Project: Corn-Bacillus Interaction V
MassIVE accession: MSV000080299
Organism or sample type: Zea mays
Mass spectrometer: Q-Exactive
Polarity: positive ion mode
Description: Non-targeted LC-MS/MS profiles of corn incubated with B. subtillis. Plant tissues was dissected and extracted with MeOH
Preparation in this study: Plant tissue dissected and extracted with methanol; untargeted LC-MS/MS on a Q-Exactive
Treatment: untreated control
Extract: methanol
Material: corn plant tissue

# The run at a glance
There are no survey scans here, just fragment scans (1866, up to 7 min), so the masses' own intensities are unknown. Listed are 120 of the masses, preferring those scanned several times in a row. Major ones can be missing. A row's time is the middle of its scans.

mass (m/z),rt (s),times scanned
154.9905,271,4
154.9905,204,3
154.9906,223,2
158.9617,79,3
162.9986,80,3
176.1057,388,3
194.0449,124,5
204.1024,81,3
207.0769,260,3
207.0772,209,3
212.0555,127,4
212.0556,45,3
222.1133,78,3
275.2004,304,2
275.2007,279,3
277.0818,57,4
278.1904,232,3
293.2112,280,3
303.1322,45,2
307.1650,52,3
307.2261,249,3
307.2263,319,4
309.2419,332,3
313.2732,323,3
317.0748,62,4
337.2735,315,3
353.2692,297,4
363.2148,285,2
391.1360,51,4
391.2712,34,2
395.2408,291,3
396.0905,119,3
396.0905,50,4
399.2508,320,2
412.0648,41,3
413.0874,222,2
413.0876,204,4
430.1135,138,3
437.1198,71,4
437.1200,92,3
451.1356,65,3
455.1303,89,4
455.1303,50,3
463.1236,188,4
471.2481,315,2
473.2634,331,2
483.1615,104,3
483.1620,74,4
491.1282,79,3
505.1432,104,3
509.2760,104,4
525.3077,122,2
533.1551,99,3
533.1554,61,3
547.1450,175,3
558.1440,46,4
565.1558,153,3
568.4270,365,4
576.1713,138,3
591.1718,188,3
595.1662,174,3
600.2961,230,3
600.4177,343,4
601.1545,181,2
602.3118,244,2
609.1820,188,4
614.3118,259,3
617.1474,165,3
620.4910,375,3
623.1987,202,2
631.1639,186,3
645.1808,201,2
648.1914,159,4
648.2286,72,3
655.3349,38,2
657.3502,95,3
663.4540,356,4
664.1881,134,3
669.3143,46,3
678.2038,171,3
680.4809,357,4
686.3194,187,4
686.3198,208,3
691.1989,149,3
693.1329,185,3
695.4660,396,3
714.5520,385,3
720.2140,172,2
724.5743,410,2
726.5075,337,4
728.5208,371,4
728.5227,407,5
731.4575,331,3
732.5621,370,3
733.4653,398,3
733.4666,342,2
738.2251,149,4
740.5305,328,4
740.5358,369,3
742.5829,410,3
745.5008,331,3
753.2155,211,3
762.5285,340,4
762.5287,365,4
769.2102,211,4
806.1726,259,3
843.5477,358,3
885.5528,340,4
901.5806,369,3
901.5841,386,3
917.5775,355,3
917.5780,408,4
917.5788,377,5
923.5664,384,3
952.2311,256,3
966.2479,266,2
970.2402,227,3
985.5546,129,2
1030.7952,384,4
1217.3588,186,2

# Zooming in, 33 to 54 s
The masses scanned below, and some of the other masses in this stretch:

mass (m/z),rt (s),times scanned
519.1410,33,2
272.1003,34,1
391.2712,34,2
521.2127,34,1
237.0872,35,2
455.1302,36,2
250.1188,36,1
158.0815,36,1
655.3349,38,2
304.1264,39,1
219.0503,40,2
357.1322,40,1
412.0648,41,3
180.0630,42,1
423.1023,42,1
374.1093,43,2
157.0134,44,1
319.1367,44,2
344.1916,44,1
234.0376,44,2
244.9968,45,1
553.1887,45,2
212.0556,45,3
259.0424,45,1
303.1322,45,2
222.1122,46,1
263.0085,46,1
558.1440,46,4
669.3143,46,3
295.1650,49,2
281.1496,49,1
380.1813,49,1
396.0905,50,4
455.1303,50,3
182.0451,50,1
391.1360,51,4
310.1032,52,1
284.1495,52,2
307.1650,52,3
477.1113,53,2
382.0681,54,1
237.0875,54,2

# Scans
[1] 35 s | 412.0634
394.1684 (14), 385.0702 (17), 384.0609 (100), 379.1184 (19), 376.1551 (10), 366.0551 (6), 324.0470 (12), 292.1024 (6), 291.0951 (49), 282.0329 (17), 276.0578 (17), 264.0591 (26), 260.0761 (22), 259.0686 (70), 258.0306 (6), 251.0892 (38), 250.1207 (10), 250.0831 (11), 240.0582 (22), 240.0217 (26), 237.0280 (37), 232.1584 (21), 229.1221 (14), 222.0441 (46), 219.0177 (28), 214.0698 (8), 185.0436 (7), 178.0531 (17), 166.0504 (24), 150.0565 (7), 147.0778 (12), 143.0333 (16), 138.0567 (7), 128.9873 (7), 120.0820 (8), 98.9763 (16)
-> Unknown.

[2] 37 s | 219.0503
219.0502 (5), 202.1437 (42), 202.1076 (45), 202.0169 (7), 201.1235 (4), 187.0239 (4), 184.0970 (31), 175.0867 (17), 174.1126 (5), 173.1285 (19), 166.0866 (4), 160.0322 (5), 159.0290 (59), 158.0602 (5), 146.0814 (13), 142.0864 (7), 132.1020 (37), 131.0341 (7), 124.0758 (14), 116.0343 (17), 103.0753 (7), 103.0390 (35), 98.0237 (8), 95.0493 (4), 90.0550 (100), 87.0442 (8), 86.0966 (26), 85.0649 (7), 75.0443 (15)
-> Neutral losses: C2H4O2 to 159.0290. Fragments with one fitting formula: 116.0343 C4H6NO3+, 103.0390 C4H7O3+, 98.0237 C4H4NO2+, 87.0442 C4H7O2+, 85.0649 C5H9O+, 75.0443 C3H7O2+.

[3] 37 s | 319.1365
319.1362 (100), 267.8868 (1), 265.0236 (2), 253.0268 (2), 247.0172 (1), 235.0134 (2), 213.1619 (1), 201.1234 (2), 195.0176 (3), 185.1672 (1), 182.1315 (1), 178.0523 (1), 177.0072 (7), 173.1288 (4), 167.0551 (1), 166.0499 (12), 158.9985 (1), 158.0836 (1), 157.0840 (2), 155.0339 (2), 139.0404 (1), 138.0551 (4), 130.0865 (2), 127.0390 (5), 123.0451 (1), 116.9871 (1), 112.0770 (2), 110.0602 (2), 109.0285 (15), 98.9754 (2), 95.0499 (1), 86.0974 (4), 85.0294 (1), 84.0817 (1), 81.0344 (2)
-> Neutral losses: C6H10O5 to 157.0840. Fragments with one fitting formula: 138.0551 C7H8NO2+, 130.0865 C6H12NO2+, 127.0390 C6H7O3+, 110.0602 C6H8NO+, 109.0285 C6H5O2+.

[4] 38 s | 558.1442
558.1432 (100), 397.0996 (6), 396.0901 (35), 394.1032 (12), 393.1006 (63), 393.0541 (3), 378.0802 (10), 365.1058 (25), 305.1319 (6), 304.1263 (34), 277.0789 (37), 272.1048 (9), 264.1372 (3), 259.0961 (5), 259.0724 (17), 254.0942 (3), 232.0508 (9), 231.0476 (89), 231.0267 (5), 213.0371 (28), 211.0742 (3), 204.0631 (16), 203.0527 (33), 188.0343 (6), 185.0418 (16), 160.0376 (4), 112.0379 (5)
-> C21H29NNaO15+; most likely C21H29NO15 as [M+Na]+. No structure assigned.
Assigned peaks: 558.1432 C21H29NNaO15+ precursor | 397.0996 C14H21O13+ | 396.0901 C15H19NNaO10+ | 393.1006 C13H22NaO12+ | 378.0802 C15H17NNaO9+ | 365.1058 C12H22NaO11+ | 277.0789 C10H15NO8+• | 259.0961 C15H15O4+ | 231.0476 C7H12NaO7+ | 231.0267 C10H8NaO5+ | 213.0371 C7H10NaO6+ | 204.0631 C9H11NNaO3+ | 203.0527 C6H12NaO6+ | 188.0343 C10H6NO3+ | 185.0418 C6H10NaO5+ | 160.0376 C7H7NNaO2+ | 112.0379 C3H7NNaO2+

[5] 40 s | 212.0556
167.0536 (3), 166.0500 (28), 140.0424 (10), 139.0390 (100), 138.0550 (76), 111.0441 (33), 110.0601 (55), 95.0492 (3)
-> Likely DIMBOA, COc1ccc2c(c1)OC(O)C(=O)N2O (C9H9NO5, [M+H]+).
Assigned peaks: 166.0500 C8H8NO3+ (loss of CH2O2) | 139.0390 C7H7O3+ (loss of C2H3NO2) | 138.0550 C7H8NO2+ (loss of C2H2O3) | 111.0441 C6H7O2+ | 110.0601 C6H8NO+
Candidates for C9H9NO5 [M+H]+, with the chance of each: DIMBOA, COc1ccc2c(c1)OC(O)C(=O)N2O: 0.74 | 2,5-dihydroxy-7-methoxy-4H-1,4-benzoxazin-3-one, COc1cc(O)c2c(c1)OC(O)C(=O)N2: 0.03 | not listed: 0.23

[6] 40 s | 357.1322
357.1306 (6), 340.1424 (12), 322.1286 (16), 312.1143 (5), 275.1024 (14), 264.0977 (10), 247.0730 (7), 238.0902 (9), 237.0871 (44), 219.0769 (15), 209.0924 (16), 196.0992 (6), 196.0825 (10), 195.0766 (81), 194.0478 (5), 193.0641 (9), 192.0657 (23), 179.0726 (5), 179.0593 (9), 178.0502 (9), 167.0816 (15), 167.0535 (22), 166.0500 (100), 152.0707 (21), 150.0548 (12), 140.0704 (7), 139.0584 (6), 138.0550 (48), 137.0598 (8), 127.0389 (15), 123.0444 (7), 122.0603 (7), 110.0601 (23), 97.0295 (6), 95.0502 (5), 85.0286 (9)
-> Fragments with one fitting formula: 152.0707 C8H10NO2+, 138.0550 C7H8NO2+, 123.0444 C7H7O2+, 122.0603 C7H8NO+, 110.0601 C6H8NO+, 85.0286 C4H5O2+.

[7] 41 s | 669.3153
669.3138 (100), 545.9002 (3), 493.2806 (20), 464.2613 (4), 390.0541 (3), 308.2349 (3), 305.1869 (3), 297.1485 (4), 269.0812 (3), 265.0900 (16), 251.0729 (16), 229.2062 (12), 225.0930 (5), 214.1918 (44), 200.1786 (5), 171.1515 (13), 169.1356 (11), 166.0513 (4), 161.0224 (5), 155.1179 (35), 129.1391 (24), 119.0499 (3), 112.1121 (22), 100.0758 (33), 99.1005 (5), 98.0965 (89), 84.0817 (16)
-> C34H45N4O10+; most likely C34H44N4O10 as [M+H]+. No structure assigned.
Assigned peaks: 669.3138 C34H45N4O10+ precursor | 493.2806 C28H37N4O4+ | 464.2613 C20H38N3O9+ | 297.1485 C19H21O3+ | 214.1918 C11H24N3O+ | 155.1179 C8H15N2O+ | 129.1391 C7H17N2+ | 112.1121 C7H14N+ | 100.0758 C5H10NO+ | 98.0965 C6H12N+ | 84.0817 C5H10N+

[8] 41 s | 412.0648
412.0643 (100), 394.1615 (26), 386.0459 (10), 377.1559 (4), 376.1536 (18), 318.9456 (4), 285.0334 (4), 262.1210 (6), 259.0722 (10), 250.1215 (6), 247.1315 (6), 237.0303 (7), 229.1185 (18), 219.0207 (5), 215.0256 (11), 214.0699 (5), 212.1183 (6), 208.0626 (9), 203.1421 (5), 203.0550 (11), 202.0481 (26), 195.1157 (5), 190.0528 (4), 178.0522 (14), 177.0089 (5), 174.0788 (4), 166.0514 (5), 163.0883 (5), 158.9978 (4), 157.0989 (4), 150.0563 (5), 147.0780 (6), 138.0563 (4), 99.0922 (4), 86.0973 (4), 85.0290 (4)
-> Tentative composition C15H19KNO10+. Another ion of the same compound would help confirm this.

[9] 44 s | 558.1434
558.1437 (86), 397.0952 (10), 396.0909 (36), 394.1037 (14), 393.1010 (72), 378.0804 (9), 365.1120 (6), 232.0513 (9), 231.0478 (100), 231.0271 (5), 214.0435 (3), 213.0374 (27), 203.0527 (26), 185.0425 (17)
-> C21H29NNaO15+; most likely C21H29NO15 as [M+Na]+. No structure assigned.
Assigned peaks: 558.1437 C21H29NNaO15+ precursor | 396.0909 C15H19NNaO10+ | 378.0804 C15H17NNaO9+ | 231.0478 C7H12NaO7+ | 231.0271 C10H8NaO5+ | 213.0374 C7H10NaO6+ | 203.0527 C6H12NaO6+ | 185.0425 C6H10NaO5+

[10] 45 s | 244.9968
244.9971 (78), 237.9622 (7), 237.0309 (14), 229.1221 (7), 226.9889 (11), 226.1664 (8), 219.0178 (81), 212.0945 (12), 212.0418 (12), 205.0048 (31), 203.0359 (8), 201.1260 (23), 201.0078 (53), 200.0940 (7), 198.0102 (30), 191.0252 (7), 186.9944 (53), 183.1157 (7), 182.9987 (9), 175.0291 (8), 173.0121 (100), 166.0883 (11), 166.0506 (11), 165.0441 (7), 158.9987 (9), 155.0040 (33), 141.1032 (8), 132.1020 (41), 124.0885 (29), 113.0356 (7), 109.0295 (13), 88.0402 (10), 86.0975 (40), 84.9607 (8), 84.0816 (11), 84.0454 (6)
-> Likely metal adduct ion.

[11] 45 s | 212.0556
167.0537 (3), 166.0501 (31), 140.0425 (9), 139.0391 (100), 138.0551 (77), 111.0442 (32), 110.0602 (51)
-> Likely DIMBOA, COc1ccc2c(c1)OC(O)C(=O)N2O (C9H9NO5, [M+H]+).
Assigned peaks: 166.0501 C8H8NO3+ (loss of CH2O2) | 139.0391 C7H7O3+ (loss of C2H3NO2) | 138.0551 C7H8NO2+ (loss of C2H2O3) | 111.0442 C6H7O2+ | 110.0602 C6H8NO+
Candidates for C9H9NO5 [M+H]+, with the chance of each: DIMBOA, COc1ccc2c(c1)OC(O)C(=O)N2O: 0.74 | 2,5-dihydroxy-7-methoxy-4H-1,4-benzoxazin-3-one, COc1cc(O)c2c(c1)OC(O)C(=O)N2: 0.03 | not listed: 0.23

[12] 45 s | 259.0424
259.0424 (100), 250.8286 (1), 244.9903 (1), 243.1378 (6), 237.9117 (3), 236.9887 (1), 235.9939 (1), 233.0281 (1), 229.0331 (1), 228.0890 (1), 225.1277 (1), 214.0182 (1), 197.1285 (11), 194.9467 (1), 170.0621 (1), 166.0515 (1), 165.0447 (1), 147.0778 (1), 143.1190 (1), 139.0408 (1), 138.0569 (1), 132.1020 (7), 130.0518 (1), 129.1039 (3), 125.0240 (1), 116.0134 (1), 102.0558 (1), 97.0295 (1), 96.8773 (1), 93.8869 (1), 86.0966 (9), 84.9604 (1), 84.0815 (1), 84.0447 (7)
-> Fragments with one fitting formula: 84.0447 C4H6NO+.

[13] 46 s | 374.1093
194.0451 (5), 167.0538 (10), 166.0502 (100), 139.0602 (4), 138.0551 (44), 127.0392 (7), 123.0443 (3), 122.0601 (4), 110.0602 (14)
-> [M+H]+ of C15H19NO10; probably DIMBOA + O-Hex, COc1ccc2c(c1)OC(OC1OC(CO)C(O)C(O)C1O)C(=O)N2O or a near isomer.
Assigned peaks: 194.0451 C9H8NO4+ | 166.0502 C8H8NO3+ | 138.0551 C7H8NO2+ | 127.0392 C6H7O3+ | 122.0601 C7H8NO+ | 110.0602 C6H8NO+

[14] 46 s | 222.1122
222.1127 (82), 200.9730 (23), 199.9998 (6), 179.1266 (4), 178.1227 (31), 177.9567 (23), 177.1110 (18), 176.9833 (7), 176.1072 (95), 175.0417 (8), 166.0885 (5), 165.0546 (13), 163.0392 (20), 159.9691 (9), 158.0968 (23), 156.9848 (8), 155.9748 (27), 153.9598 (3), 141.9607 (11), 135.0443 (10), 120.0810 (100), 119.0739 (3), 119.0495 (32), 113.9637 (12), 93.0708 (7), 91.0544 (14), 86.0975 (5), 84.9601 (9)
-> C12H16NO3+; most likely C12H15NO3 as [M+H]+. No structure assigned.
Assigned peaks: 222.1127 C12H16NO3+ precursor | 178.1227 C11H16NO+ (loss of CO2) | 176.1072 C11H14NO+ (loss of CH2O2) | 165.0546 C9H9O3+ (loss of C3H7N) | 163.0392 C9H7O3+ (loss of C3H9N) | 158.0968 C11H12N+ (loss of CH2O2 + H2O) | 135.0443 C8H7O2+ (loss of C4H9NO) | 120.0810 C8H10N+ | 119.0495 C8H7O+ | 93.0708 C7H9+ | 91.0544 C7H7+ | 86.0975 C5H12N+

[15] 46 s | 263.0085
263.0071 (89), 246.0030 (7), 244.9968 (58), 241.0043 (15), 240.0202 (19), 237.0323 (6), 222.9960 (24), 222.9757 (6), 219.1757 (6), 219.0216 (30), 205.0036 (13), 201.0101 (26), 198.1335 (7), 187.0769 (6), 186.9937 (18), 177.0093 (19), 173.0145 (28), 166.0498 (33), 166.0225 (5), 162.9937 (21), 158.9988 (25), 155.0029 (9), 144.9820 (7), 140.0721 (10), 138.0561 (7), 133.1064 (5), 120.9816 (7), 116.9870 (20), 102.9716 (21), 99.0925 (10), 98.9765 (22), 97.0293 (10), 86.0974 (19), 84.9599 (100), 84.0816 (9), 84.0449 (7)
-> Probably not a sample metabolite as such: iron adduct ion, FeC5H11N4O5+. A better scan would help confirm this.

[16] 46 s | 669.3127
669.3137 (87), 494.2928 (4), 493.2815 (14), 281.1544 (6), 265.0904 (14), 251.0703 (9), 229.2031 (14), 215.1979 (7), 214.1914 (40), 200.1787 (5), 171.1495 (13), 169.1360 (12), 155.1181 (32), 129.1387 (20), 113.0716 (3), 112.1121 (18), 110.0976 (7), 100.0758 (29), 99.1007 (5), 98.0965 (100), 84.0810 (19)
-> C34H45N4O10+; most likely C34H44N4O10 as [M+H]+. No structure assigned.
Assigned peaks: 669.3137 C34H45N4O10+ precursor | 493.2815 C28H37N4O4+ | 281.1544 C19H21O2+ | 251.0703 C16H11O3+ | 229.2031 C11H25N4O+ | 214.1914 C11H24N3O+ | 171.1495 C9H19N2O+ | 155.1181 C8H15N2O+ | 129.1387 C7H17N2+ | 112.1121 C7H14N+ | 100.0758 C5H10NO+ | 98.0965 C6H12N+ | 84.0810 C5H10N+

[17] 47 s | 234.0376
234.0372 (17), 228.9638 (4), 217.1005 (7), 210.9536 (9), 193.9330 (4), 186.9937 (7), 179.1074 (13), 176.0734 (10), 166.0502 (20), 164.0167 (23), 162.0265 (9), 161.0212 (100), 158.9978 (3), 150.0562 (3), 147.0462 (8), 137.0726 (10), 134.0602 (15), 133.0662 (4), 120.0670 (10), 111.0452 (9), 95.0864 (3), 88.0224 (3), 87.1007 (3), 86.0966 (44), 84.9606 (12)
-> Comes out with scan 5, and the two masses fit one molecule, C9H9NO5, as [M+H]+ there and [M+Na]+ here. [M+Na]+ of C9H9NO5; best candidate, uncertain: DIMBOA, COc1ccc2c(c1)OC(O)C(=O)N2O. Another ion of the same compound would help confirm this.
Assigned peaks: 234.0372 C9H9NNaO5+ precursor | 166.0502 C8H8NO3+ (loss of CHNaO2) | 161.0212 C7H6NaO3+ (loss of C2H3NO2)

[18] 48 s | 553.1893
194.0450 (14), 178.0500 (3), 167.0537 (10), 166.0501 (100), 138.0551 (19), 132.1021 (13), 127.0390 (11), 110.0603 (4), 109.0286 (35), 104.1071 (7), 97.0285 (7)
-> Comes out with scan 4, and together they fit one molecule, C21H29NO15, as [M+Na]+ there and [M+NH4]+ here. The ion is then C21H33N2O15+.
Assigned peaks: 194.0450 C9H8NO4+ | 166.0501 C8H8NO3+ | 138.0551 C7H8NO2+ | 132.1021 C6H14NO2+ | 127.0390 C6H7O3+ | 109.0286 C6H5O2+ | 104.1071 C5H14NO+ | 97.0285 C5H5O2+

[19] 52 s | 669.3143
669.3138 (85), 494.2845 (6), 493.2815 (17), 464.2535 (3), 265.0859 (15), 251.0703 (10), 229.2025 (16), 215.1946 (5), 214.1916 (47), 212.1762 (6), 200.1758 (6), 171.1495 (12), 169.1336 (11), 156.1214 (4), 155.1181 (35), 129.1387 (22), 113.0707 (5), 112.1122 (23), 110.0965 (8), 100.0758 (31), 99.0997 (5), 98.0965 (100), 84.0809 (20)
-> C34H45N4O10+; most likely C34H44N4O10 as [M+H]+. No structure assigned.
Assigned peaks: 669.3138 C34H45N4O10+ precursor | 493.2815 C28H37N4O4+ | 265.0859 C17H13O3+ | 251.0703 C16H11O3+ | 229.2025 C11H25N4O+ | 214.1916 C11H24N3O+ | 212.1762 C11H22N3O+ | 200.1758 C10H22N3O+ | 171.1495 C9H19N2O+ | 169.1336 C9H17N2O+ | 155.1181 C8H15N2O+ | 129.1387 C7H17N2+ | 113.0707 C5H9N2O+ | 112.1122 C7H14N+ | 110.0965 C7H12N+ | 100.0758 C5H10NO+ | 98.0965 C6H12N+ | 84.0809 C5H10N+

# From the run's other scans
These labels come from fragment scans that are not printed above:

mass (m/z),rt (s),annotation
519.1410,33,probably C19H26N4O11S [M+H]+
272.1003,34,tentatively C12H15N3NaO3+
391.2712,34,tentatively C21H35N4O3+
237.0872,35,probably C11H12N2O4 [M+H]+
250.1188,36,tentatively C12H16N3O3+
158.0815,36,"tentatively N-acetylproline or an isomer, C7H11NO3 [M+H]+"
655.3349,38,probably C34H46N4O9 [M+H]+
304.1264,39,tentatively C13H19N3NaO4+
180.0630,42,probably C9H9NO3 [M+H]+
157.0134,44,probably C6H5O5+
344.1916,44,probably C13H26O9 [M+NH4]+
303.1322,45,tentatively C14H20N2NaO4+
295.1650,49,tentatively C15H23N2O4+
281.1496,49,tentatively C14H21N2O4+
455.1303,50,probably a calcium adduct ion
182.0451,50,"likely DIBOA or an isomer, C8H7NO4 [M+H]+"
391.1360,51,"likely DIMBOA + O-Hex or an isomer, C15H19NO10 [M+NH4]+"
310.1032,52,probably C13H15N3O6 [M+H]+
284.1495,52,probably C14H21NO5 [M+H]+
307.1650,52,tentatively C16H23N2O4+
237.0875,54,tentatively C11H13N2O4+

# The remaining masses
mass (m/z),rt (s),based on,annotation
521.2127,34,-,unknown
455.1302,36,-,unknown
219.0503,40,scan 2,unknown
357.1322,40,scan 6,unknown
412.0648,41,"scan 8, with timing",probably [M+K]+ of the molecule that gives 374.1093 (likely DIMBOA + O-Hex or an isomer)
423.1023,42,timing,probably [2M+H]+ of the molecule that gives 212.0556 (likely DIMBOA)
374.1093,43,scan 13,"likely DIMBOA + O-Hex or an isomer, C15H19NO10 [M+H]+"
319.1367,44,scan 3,unknown
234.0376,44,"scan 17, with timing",probably [M+Na]+ of the molecule that gives 212.0556 (likely DIMBOA)
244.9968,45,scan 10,probably a metal adduct ion
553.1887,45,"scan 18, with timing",probably [M+NH4]+ of the molecule that gives 558.1440 (C21H29NO15)
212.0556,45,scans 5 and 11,"likely DIMBOA, C9H9NO5 [M+H]+"
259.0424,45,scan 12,unknown
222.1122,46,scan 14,probably C12H15NO3 [M+H]+
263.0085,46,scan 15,probably an iron adduct ion
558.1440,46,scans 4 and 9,probably C21H29NO15 [M+Na]+
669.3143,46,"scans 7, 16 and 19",probably C34H44N4O10 [M+H]+
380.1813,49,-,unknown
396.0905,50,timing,probably [M+Na]+ of the molecule that gives 391.1360 (likely DIMBOA + O-Hex or an isomer)
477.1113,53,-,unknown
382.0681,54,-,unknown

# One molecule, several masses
- At 43 s, 2 masses probably come from one molecule, likely DIMBOA + O-Hex or an isomer (C15H19NO10): 374.1093 [M+H]+ and 412.0648 [M+K]+.
- At 45 s, 3 masses probably come from one molecule, likely DIMBOA (C9H9NO5): 212.0556 [M+H]+, 234.0376 [M+Na]+ and 423.1023 [2M+H]+.
- At 46 s, 2 masses probably come from one molecule, C21H29NO15: 558.1440 [M+Na]+ and 553.1887 [M+NH4]+.
- At 51 s, 2 masses probably come from one molecule, likely DIMBOA + O-Hex or an isomer (C15H19NO10): 391.1360 [M+NH4]+ and 396.0905 [M+Na]+.